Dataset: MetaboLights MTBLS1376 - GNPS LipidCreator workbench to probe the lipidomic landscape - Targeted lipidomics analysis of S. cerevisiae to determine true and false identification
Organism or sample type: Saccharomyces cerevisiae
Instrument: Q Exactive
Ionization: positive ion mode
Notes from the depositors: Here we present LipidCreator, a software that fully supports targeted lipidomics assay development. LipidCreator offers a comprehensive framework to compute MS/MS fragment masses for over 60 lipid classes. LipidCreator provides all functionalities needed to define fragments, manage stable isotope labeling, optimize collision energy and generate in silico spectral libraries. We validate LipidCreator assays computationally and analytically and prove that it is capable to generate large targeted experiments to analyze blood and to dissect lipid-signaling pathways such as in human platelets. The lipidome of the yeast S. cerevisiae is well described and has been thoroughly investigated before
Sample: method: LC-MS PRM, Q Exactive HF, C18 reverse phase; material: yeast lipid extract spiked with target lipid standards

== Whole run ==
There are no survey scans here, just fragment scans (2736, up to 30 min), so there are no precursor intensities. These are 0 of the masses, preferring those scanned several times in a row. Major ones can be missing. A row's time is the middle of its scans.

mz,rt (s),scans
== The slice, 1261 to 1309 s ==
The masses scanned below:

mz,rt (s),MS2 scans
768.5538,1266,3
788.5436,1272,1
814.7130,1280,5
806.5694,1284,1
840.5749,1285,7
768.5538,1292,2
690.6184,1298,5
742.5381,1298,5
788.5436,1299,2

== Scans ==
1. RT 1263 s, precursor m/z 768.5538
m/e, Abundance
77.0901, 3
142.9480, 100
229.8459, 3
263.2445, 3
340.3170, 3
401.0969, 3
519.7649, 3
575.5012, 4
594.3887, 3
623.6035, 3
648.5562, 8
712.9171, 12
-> Ion formula probably C43H79NO8P+. Some main peaks are unassigned, so the spectrum may be mixed.

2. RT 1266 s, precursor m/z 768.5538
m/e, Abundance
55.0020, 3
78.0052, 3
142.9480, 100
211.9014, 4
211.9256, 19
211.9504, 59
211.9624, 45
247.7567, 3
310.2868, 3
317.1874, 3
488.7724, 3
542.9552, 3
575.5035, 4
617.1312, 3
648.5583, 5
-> Ion formula probably C43H79NO8P+. Some main peaks are unassigned, so the spectrum may be mixed.

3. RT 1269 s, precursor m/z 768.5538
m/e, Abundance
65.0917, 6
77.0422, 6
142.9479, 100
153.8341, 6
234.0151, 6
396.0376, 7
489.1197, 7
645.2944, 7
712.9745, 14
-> Ion formula probably C43H79NO8P+. Some main peaks are unassigned, so the spectrum may be mixed.

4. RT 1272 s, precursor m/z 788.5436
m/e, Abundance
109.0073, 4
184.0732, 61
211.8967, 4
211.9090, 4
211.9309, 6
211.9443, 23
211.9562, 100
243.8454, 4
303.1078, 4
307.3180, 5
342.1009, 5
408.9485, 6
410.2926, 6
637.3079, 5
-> Ion formula probably C42H79NO10P+. Some main peaks are unassigned, so the spectrum may be mixed.

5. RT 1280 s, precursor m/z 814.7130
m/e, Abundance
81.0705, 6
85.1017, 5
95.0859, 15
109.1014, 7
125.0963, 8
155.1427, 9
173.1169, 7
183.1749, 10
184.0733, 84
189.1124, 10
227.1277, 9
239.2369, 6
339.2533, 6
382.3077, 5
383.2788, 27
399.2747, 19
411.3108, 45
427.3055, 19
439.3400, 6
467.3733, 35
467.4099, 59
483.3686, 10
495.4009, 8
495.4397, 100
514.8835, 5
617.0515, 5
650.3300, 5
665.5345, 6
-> Small ions: 173.1169 C9H17O3+, 155.1427 C10H19O+, 125.0963 C8H13O+, 109.1014 C8H13+, 95.0859 C7H11+.

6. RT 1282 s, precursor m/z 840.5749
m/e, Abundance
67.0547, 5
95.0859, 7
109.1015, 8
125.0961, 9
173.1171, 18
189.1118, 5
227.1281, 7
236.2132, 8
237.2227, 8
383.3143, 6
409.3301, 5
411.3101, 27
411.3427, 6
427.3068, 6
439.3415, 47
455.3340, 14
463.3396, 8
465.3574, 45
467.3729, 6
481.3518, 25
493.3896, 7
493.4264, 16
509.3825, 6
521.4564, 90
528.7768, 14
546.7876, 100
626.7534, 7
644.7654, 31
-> Ion formula probably C46H83NO10P+. The call may need more than this one scan. (p = 0.67).
Peaks:
  m/z 67.0547 C5H7+
  m/z 95.0859 C7H11+
  m/z 109.1015 C8H13+
  m/z 125.0961 C8H13O+
  m/z 173.1171 C9H17O3+
  m/z 189.1118 C9H17O4+
  m/z 227.1281 C12H19O4+
  m/z 411.3101 C24H43O5+
  m/z 427.3068 C24H43O6+
  m/z 439.3415 C26H47O5+
  m/z 465.3574 C28H49O5+
  m/z 467.3729 C28H51O5+
  m/z 481.3518 C28H49O6+
  m/z 493.3896 C30H53O5+
  m/z 493.4264 C31H57O4+
  m/z 521.4564 C33H61O4+

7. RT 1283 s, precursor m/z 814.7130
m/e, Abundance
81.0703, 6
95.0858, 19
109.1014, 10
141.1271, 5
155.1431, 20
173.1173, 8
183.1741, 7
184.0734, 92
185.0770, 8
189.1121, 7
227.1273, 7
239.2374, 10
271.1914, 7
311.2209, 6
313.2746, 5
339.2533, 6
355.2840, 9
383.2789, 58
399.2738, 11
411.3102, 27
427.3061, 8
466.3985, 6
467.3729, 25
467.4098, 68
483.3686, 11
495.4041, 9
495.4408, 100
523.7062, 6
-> Small ions: 173.1173 C9H17O3+, 155.1431 C10H19O+, 141.1271 C9H17O+, 109.1014 C8H13+, 95.0858 C7H11+, 81.0703 C6H9+.

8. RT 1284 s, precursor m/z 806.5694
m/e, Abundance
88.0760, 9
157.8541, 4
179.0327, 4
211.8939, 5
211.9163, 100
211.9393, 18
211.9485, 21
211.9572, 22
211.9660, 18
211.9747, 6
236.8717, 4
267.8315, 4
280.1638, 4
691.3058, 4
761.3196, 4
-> Ion formula probably C46H81NO8P+. Some main peaks are unassigned, so the spectrum may be mixed.

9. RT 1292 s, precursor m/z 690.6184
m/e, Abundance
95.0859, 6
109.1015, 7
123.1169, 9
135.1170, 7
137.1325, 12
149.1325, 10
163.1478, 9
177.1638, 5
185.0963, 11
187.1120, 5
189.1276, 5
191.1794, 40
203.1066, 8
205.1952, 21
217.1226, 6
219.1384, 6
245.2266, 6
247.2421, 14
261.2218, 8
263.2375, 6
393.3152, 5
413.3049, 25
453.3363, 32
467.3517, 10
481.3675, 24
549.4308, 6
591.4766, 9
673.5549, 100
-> Reads as inorganic or metal-containing ion. A better scan would help confirm this. (p = 0.78)

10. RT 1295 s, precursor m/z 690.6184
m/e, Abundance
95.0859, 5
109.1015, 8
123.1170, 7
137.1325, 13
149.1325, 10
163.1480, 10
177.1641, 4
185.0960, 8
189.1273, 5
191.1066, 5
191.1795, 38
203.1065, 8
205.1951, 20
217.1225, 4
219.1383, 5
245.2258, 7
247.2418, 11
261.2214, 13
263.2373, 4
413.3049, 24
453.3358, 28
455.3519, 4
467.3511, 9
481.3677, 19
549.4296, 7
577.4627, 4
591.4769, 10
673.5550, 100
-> Ion formula probably C47H80NO2+. A better scan would help confirm this.

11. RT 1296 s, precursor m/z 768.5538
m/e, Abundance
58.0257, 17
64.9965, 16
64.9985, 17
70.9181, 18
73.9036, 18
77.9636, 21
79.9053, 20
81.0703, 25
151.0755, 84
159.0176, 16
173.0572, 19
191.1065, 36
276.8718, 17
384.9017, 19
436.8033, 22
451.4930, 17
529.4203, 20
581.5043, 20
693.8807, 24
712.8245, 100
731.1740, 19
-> Ion formula probably C43H79NO8P+.

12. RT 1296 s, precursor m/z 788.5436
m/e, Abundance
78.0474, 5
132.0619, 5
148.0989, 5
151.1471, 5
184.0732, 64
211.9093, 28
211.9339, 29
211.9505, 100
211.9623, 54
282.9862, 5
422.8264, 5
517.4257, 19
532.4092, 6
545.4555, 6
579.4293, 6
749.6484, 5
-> The ion is C42H79NO10P+. A better scan would help confirm this. Some main peaks are unassigned, so the spectrum may be mixed.

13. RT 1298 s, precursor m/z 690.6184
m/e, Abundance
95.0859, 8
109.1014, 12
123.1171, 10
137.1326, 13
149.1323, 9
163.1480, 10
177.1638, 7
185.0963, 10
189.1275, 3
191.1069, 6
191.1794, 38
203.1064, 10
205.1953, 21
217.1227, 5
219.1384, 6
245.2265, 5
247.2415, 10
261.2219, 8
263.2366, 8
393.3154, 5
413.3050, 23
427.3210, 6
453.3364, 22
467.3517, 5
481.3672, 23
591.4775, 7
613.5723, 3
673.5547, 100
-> Ion formula probably C47H80NO2+. A better scan would help confirm this.

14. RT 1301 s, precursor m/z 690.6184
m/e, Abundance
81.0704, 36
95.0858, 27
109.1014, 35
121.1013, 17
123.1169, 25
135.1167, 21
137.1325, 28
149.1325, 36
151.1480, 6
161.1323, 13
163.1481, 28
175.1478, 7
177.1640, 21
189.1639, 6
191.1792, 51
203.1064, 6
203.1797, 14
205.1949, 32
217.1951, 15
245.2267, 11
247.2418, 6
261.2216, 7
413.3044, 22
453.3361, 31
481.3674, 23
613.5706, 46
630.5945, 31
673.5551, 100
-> Likely formula C47H76O2 ([M+NH4]+, ion C47H80NO2+). (p = 0.83).
Peaks:
  m/z 81.0704 C6H9+
  m/z 95.0858 C7H11+
  m/z 109.1014 C8H13+
  m/z 121.1013 C9H13+
  m/z 123.1169 C9H15+
  m/z 135.1167 C10H15+
  m/z 137.1325 C10H17+
  m/z 149.1325 C11H17+
  m/z 151.1480 C11H19+
  m/z 161.1323 C12H17+
  m/z 163.1481 C12H19+
  m/z 175.1478 C13H19+
  m/z 177.1640 C13H21+
  m/z 189.1639 C14H21+
  m/z 191.1792 C14H23+
  m/z 203.1064 C13H15O2+
  m/z 203.1797 C15H23+
  m/z 205.1949 C15H25+
  m/z 217.1951 C16H25+
  m/z 245.2267 C18H29+
  m/z 247.2418 C18H31+
  m/z 261.2216 C18H29O+
  m/z 613.5706 C45H73+

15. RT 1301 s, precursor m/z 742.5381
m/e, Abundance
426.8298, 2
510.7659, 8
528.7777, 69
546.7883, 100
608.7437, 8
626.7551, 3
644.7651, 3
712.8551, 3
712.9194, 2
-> Ion formula probably C41H77NO8P+. The call may need more than this one scan. Some main peaks are unassigned, so the spectrum may be mixed.

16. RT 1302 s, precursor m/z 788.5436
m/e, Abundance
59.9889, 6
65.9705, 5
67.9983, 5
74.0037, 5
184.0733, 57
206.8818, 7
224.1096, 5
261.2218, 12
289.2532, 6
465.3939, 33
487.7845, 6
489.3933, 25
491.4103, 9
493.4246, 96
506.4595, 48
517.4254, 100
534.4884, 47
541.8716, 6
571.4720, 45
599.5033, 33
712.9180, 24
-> Ion formula probably C42H79NO10P+. (p = 0.70). Class: Glycerophospholipids.
Peaks:
  m/z 184.0733 C5H15NO4P+
  m/z 261.2218 C18H29O+
  m/z 289.2532 C20H33O+
  m/z 465.3939 C29H53O4+
  m/z 489.3933 C31H53O4+
  m/z 491.4103 C31H55O4+
  m/z 493.4246 C31H57O4+
  m/z 517.4254 C33H57O4+
  m/z 534.4884 C34H64NO3+
  m/z 571.4720 C37H63O4+
  m/z 599.5033 C39H67O4+

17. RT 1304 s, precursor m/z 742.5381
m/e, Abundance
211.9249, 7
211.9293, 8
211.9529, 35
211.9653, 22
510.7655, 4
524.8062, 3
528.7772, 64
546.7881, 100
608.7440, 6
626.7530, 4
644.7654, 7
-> Ion formula probably C41H77NO8P+. The call may need more than this one scan. Some main peaks are unassigned, so the spectrum may be mixed.

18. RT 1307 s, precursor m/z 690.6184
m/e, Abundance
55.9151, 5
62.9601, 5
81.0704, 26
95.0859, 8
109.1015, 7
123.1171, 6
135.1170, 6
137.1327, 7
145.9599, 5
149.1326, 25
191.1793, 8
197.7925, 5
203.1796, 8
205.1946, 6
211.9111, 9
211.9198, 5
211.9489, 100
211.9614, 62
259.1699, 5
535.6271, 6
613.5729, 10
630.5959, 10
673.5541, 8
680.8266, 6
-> Ion formula probably C47H80NO2+. A better scan would help confirm this. Some main peaks are unassigned, so the spectrum may be mixed.

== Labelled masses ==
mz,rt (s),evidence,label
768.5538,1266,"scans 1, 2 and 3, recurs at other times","tentatively C43H79NO8P+ (the spectrum may be mixed) (perhaps background, or a peak's tail)"
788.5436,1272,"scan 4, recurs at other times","tentatively C42H79NO10P+ (the spectrum may be mixed) (perhaps background, or a peak's tail)"
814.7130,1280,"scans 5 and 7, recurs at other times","unlabelled (perhaps background, or a peak's tail)"
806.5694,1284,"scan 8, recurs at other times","tentatively C46H81NO8P+ (the spectrum may be mixed) (perhaps background, or a peak's tail)"
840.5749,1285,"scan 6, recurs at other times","tentatively C46H83NO10P+ (perhaps background, or a peak's tail)"
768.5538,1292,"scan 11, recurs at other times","tentatively C43H79NO8P+ (perhaps background, or a peak's tail)"
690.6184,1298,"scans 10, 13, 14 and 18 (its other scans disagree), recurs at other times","probably C47H76O2 [M+NH4]+ (perhaps background, or a peak's tail)"
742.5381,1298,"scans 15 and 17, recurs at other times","tentatively C41H77NO8P+ (the spectrum may be mixed) (perhaps background, or a peak's tail)"
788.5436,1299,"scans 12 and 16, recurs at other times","probably C42H79NO10P+ (the spectrum may be mixed) (perhaps background, or a peak's tail)"